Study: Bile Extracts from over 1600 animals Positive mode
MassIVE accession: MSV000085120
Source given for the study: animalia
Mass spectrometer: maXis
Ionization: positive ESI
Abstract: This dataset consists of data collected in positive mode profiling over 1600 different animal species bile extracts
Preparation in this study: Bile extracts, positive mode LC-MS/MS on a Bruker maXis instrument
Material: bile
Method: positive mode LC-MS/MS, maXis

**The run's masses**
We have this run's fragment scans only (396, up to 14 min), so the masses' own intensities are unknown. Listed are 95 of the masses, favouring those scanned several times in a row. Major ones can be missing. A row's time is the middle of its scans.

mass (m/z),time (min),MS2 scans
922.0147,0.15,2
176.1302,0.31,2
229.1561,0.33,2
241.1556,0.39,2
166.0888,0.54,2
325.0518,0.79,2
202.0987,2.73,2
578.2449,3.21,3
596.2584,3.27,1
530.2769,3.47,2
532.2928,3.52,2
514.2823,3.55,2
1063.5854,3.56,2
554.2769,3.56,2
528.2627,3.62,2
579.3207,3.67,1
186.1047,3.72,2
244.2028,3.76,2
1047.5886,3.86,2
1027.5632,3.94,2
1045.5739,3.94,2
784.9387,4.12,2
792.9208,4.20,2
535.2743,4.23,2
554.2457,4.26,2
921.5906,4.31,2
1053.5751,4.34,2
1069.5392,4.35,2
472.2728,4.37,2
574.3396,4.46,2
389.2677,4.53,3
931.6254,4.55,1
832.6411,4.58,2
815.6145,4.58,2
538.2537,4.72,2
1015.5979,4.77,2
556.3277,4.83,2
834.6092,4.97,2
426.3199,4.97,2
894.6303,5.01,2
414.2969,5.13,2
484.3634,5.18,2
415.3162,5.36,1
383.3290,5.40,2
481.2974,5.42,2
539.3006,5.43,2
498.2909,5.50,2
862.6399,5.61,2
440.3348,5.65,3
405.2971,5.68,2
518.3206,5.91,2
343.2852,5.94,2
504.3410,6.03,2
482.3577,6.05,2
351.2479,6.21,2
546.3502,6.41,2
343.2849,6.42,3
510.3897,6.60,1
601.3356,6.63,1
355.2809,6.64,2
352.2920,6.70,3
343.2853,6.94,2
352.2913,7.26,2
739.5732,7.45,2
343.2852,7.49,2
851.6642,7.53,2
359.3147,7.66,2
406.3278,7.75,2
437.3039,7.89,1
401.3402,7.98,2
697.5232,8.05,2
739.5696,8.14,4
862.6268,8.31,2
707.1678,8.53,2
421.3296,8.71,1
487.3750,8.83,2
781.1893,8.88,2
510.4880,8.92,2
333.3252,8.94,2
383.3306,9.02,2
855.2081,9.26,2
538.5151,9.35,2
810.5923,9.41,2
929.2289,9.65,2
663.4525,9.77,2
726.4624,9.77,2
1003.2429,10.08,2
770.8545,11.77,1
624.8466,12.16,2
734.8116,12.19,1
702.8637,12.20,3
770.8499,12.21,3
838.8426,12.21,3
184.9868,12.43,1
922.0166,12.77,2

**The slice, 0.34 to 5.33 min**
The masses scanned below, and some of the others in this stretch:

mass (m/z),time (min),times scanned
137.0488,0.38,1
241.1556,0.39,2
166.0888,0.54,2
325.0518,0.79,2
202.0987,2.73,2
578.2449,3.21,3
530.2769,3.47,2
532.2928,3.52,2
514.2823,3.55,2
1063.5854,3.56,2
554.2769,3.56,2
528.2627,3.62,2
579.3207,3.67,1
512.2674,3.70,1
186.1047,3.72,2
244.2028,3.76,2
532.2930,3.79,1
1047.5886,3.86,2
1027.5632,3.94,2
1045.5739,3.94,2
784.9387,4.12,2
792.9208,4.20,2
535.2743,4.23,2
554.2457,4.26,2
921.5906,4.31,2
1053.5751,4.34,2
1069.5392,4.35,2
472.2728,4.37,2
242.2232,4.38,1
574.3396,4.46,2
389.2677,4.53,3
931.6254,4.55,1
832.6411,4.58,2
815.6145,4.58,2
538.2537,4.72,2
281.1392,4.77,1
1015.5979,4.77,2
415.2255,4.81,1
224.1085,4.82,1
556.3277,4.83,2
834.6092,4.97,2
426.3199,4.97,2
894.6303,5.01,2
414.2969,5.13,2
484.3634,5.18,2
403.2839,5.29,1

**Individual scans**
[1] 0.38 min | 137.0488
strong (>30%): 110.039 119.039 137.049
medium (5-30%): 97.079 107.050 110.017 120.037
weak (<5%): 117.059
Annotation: Precursor loses H2O to 119.039, HCN to 110.039. Small ions: 107.050 C7H7O+.

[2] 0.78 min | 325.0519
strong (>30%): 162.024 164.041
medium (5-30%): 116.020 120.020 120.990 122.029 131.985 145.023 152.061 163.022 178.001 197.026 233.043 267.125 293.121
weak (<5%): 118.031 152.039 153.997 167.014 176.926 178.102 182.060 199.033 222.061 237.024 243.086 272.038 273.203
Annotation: Likely N,N'-Diacetyl-L-cystine, CC(=O)NC(CSSCC(NC(C)=O)C(=O)O)C(=O)O (C10H16N2O6S2, [M+H]+). (p = 0.82).
Possible structures for C10H16N2O6S2 [M+H]+ (probability):
- 82% N,N'-Diacetyl-L-cystine, CC(=O)NC(CSSCC(NC(C)=O)C(=O)O)C(=O)O
- 4% CC(=O)NC(CSSCC(NC(C)=O)C(=O)O)OC=O
- 14% not listed
Assigned peaks:
- 233.043 C8H13N2O2S2+ (C2H4O4 lost)
- 222.061 C8H16NO2S2+
- 197.026 C9H9O3S+
- 178.001 C5H8NO2S2+
- 164.041 C8H8N2S+•
- 163.022 C9H7OS+
- 162.024 C8H6N2S+•
- 153.997 C6H4NO2S+
- 122.029 C3H8NO2S+
- 120.990 C2H5N2S2+
- 118.031 C4H8NOS+

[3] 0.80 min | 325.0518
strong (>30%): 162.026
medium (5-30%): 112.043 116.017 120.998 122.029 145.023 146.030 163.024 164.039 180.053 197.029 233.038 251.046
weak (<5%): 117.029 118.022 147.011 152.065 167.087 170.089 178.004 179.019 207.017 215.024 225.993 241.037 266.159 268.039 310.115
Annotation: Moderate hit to N,N'-Diacetyl-L-cystine, O=C(C)NC(CSSCC(NC(C)=O)C(=O)O)C(=O)O; C10H16N2O6S2 as [M+H]+. The formula is firmer than the structure.
Assigned peaks:
- 164.039 C8H8N2S+•
- 162.026 C8H6N2S+•
- 116.017 C4H6NOS+

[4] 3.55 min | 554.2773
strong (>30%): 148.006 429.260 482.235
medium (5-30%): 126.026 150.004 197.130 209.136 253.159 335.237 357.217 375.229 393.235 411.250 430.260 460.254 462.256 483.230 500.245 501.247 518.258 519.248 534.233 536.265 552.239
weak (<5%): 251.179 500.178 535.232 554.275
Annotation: Likely formula C26H45NO8S ([M+Na]+, ion C26H45NNaO8S+). (p = 0.92). Likely class: Steroids and steroid derivatives.
Possible structures for C26H45NO8S [M+Na]+ (probability):
- 8% CC(CCC(=O)NCCS(=O)(=O)O)C1CCC2C3C(O)C(O)C4CC(O)CCC4(C)C3CC(O)C12C (in silico)
- 4% CC(CCC(=O)NCCS(=O)(=O)O)C1CCC2C3C(O)CC4C(O)C(O)CCC4(C)C3CC(O)C12C
- 88% not listed
Assigned peaks:
- 554.275 C26H45NNaO8S+ (precursor)
- 536.265 C26H43NNaO7S+ (H2O lost)
- 462.256 C22H40NO7S+ (C4H5NaO lost)
- 429.260 C24H38NaO5+
- 209.136 C13H21S+
- 150.004 C3H4NO6+
- 148.006 C4H6NO3S+

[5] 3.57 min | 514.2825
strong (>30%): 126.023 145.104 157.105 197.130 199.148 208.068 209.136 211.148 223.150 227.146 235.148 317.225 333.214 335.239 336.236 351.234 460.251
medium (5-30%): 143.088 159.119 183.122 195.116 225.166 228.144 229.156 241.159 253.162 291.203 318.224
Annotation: C26H43NO7S, [M+H]+: CC(CCC(=O)NCCS(=O)(=O)O)C1CCC2C3C(O)CC4CC(=O)CCC4(C)C3CC(O)C12C or an isomer (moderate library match).
Assigned peaks:
- 460.251 C26H38NO4S+ (3 H2O lost)
- 336.236 C20H34NOS+
- 335.239 C24H31O+
- 317.225 C24H29+
- 253.162 C15H25OS+
- 241.159 C17H21O+
- 235.148 C18H19+
- 227.146 C13H23OS+
- 225.166 C17H21+
- 223.150 C17H19+
- 211.148 C16H19+
- 209.136 C13H21S+
- 199.148 C15H19+
- 157.105 C9H17S+
- 145.104 C8H17S+
- 126.023 C2H8NO3S+

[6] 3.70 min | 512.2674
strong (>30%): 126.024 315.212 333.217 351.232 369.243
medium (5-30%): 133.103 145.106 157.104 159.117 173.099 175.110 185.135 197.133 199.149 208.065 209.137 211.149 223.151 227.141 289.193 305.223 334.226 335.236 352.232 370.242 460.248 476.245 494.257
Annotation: Composition C26H42NO7S+; not identified further. (p = 0.99).
Assigned peaks:
- 494.257 C26H40NO6S+ (H2O lost)
- 476.245 C26H38NO5S+ (2 H2O lost)
- 460.248 C23H40O7S+•
- 370.242 C20H36NO3S+
- 369.243 C24H33O3+
- 351.232 C24H31O2+
- 335.236 C24H31O+
- 334.226 C16H32NO6+
- 315.212 C24H27+
- 223.151 C14H23S+
- 211.149 C16H19+
- 209.137 C13H21S+
- 208.065 C7H14NO4S+
- 199.149 C15H19+
- 197.133 C15H17+
- 185.135 C11H21S+
- 173.099 C9H17OS+
- 159.117 C12H15+
- 157.104 C9H17S+
- 145.106 C8H17S+

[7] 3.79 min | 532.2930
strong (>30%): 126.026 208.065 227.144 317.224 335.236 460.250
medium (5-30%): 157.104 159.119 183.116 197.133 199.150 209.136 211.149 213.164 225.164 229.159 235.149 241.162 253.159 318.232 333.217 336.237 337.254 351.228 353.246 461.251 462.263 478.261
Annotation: Likely formula C26H45NO8S ([M+H]+, ion C26H46NO8S+). (p = 0.95).
Assigned peaks:
- 353.246 C24H33O2+
- 337.254 C24H33O+
- 335.236 C24H31O+
- 253.159 C18H21O+
- 241.162 C14H25OS+
- 235.149 C18H19+
- 229.159 C16H21O+
- 227.144 C16H19O+
- 225.164 C17H21+
- 213.164 C16H21+
- 211.149 C16H19+
- 209.136 C13H21S+
- 208.065 C7H14NO4S+
- 199.150 C15H19+
- 197.133 C15H17+
- 183.116 C14H15+
- 157.104 C9H17S+

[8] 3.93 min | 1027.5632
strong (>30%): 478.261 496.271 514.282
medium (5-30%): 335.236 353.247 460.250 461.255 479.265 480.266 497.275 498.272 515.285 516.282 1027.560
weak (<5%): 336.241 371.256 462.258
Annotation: Composition C52H87N2O14S2+; not identified further. (p = 0.99)

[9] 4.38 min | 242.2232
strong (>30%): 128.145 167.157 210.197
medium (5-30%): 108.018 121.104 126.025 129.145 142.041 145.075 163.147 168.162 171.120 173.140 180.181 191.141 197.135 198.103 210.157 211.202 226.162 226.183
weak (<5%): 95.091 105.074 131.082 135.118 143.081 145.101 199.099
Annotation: Tentative composition C13H28N3O+. A better scan would help confirm this. Much of the strong signal is not assigned to this ion.

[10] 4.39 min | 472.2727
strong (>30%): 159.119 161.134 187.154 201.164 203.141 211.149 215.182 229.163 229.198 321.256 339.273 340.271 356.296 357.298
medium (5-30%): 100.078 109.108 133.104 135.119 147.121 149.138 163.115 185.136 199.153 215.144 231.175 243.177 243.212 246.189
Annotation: Tentative composition C24H42NO6S+. (p = 0.67).
Assigned peaks:
- 339.273 C21H39OS+
- 246.189 C13H28NOS+
- 243.212 C18H27+
- 243.177 C14H27OS+
- 231.175 C16H23O+
- 229.198 C14H29S+
- 229.163 C13H25OS+
- 215.144 C15H19O+
- 211.149 C16H19+
- 201.164 C15H21+
- 199.153 C12H23S+
- 185.136 C11H21S+
- 163.115 C8H19OS+
- 161.134 C12H17+
- 147.121 C8H19S+
- 133.104 C7H17S+

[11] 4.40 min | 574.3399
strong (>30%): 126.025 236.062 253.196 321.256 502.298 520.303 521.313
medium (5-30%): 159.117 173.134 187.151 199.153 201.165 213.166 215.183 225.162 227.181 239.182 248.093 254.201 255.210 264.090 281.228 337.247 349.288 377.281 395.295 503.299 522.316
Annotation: Level 2: C29H51NO8S | [M+H]+ | C12C(O)CC3CC(O)CCC3(C)C1CC(O)C1(C)C(C(C)CCC(O)C(C)C(=O)NCCS(=O)(=O)O)CCC21.
Assigned peaks:
- 521.313 C26H49O8S+ (C3H3N lost)
- 395.295 C27H39O2+
- 349.288 C26H37+
- 281.228 C21H29+
- 264.090 C10H18NO5S+
- 255.210 C19H27+
- 253.196 C19H25+
- 248.093 C13H14NO4+
- 227.181 C17H23+
- 215.183 C13H27S+
- 213.166 C16H21+
- 201.165 C15H21+
- 187.151 C11H23S+
- 173.134 C13H17+
- 159.117 C12H15+

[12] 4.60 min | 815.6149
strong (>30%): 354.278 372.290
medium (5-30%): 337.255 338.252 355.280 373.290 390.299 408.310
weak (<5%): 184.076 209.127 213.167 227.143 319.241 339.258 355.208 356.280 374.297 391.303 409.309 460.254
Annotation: Composition C48H83N2O8+; not identified further. (p = 0.92).
Assigned peaks:
- 408.310 C24H42NO4+
- 373.290 C28H37+
- 372.290 C24H38NO2+
- 337.255 C24H33O+

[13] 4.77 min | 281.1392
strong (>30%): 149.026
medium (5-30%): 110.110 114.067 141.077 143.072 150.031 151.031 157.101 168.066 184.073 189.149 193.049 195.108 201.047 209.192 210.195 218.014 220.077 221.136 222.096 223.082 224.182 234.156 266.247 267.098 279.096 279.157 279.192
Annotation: Tentative composition C15H21O5+. A better scan would help confirm this. Much of the strong signal is not assigned to this ion.

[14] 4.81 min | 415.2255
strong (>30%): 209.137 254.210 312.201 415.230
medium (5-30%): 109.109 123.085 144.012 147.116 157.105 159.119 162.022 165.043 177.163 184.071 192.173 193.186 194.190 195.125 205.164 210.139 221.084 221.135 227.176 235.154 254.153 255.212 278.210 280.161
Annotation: No annotation.

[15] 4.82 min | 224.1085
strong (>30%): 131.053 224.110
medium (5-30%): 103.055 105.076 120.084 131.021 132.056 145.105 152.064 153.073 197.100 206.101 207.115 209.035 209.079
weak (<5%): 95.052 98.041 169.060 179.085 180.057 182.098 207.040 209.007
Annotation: Small ions: 103.055 C8H7+. Tentative formulas, best first: C12H18NOS+ 0.13.

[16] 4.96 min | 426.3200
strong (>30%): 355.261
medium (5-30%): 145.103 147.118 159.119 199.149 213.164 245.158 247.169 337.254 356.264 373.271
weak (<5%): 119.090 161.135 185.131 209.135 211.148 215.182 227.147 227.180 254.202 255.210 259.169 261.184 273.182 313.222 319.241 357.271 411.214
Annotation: [M+NH4]+ of C24H40O5: cholic acid, CC(CCC(=O)O)C1CCC2C3C(O)CC4CC(O)CCC4(C)C3CC(O)C12C, or an isomer much like it. A better scan would help confirm this. (p = 0.90).
Possible structures for C24H40O5 [M+NH4]+ (probability):
- 43% cholic acid, CC(CCC(=O)O)C1CCC2C3C(O)CC4CC(O)CCC4(C)C3CC(O)C12C
- 6% CC(CCC(=O)O)C1C(O)CC2C3C(O)CC4CCCCC4(C)C3CC(O)C21C
- 6% CC(CCC(=O)O)C1CC(O)C2C3CCC4CC(O)CCC4(C)C3C(O)CC12C
- 5% avicholic acid, CC(CCC(=O)O)C1C(O)CC2C3C(O)CC4CC(O)CCC4(C)C3CCC21C
- 3% 3alpha,12alpha,15alpha-Trihydroxy-5beta-cholan-24-oic Acid, CC(CCC(=O)O)C1CC(O)C2C3CCC4CC(O)CCC4(C)C3CC(O)C12C
- 37% not listed
Assigned peaks:
- 355.261 C24H35O2+
- 337.254 C24H33O+
- 227.180 C17H23+
- 213.164 C16H21+
- 199.149 C15H19+
- 147.118 C11H15+

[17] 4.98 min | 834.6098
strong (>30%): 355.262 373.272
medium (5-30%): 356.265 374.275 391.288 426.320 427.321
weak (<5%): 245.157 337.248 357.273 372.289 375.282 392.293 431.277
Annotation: Comes out with scan 16, and the two masses fit one molecule, C24H40O5, as [M+NH4]+ there and [2M+NH4]+ here. So this ion is probably C48H84NO10+.
Assigned peaks:
- 373.272 C24H37O3+
- 355.262 C24H35O2+

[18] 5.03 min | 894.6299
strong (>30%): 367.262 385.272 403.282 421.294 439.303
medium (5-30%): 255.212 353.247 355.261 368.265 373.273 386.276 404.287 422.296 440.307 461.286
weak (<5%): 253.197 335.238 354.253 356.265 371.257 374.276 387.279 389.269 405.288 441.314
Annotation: Likely formula C25H42O6 ([2M+NH4]+, ion C50H88NO12+). Another ion of the same compound would help confirm this. (p = 0.80).
Assigned peaks:
- 461.286 C34H37O+
- 439.303 C32H39O+
- 421.294 C25H41O5+
- 385.272 C25H37O3+
- 373.273 C24H37O3+
- 371.257 C24H35O3+
- 367.262 C25H35O2+
- 353.247 C24H33O2+
- 335.238 C24H31O+
- 255.212 C19H27+

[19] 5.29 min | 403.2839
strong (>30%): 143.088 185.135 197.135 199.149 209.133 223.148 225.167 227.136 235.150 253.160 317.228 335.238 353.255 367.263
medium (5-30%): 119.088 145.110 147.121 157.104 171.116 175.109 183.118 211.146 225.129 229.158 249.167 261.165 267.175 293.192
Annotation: Tentative composition C25H39O4+. A better scan would help confirm this. Much of the strong signal is not assigned to this ion.

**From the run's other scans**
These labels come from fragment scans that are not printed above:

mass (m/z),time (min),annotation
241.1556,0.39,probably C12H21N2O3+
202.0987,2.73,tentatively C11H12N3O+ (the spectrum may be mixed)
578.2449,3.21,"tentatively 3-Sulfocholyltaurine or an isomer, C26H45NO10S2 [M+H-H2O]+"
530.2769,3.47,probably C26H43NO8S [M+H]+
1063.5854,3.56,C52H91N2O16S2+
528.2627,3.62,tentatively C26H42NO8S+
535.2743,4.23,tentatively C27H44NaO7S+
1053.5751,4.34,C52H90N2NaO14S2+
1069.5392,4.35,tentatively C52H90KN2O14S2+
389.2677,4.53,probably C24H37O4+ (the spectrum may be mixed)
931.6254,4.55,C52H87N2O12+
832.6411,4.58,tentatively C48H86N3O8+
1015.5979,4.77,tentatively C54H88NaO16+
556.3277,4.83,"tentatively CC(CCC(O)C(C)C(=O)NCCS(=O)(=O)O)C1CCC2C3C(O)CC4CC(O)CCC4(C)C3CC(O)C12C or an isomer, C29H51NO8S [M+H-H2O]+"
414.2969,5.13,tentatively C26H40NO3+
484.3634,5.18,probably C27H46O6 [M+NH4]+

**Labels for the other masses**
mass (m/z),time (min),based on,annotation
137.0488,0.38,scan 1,unassigned
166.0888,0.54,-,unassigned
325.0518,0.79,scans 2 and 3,"likely N,N'-Diacetyl-L-cystine, C10H16N2O6S2 [M+H]+"
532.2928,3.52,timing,probably [M+H]+ of the molecule that gives 554.2769 (C26H45NO8S)
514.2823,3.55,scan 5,"tentatively CC(CCC(=O)NCCS(=O)(=O)O)C1CCC2C3C(O)CC4CC(=O)CCC4(C)C3CC(O)C12C or an isomer, C26H43NO7S [M+H]+"
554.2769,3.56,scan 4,probably C26H45NO8S [M+Na]+
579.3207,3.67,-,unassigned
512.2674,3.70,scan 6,C26H42NO7S+
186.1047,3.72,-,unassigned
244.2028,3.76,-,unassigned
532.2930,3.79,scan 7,probably C26H45NO8S [M+H]+
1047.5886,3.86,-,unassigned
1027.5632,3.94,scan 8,C52H87N2O14S2+
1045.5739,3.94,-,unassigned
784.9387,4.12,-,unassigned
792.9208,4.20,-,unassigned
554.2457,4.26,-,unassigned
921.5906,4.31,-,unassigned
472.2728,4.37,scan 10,tentatively C24H42NO6S+
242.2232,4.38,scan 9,tentatively C13H28N3O+ (the spectrum may be mixed)
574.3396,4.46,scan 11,"putatively CC(CCC(O)C(C)C(=O)NCCS(=O)(=O)O)C1CCC2C3C(O)CC4CC(O)CCC4(C)C3CC(O)C12C, C29H51NO8S [M+H]+"
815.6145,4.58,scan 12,C48H83N2O8+
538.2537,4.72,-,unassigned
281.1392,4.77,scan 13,tentatively C15H21O5+ (the spectrum may be mixed)
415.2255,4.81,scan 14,unassigned
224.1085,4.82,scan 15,unassigned
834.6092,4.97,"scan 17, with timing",probably [2M+NH4]+ of the molecule that gives 426.3199 (likely cholic acid or an isomer)
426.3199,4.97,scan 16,"likely cholic acid or an isomer, C24H40O5 [M+NH4]+"
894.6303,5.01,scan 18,probably C25H42O6 [2M+NH4]+
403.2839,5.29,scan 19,tentatively C25H39O4+ (the spectrum may be mixed)

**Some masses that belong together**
- At 3.56 min, 2 masses probably come from one molecule, C26H45NO8S: 554.2769 [M+Na]+ and 532.2928 [M+H]+.
- At 4.97 min, 2 masses probably come from one molecule, likely cholic acid or an isomer (C24H40O5): 426.3199 [M+NH4]+ and 834.6092 [2M+NH4]+.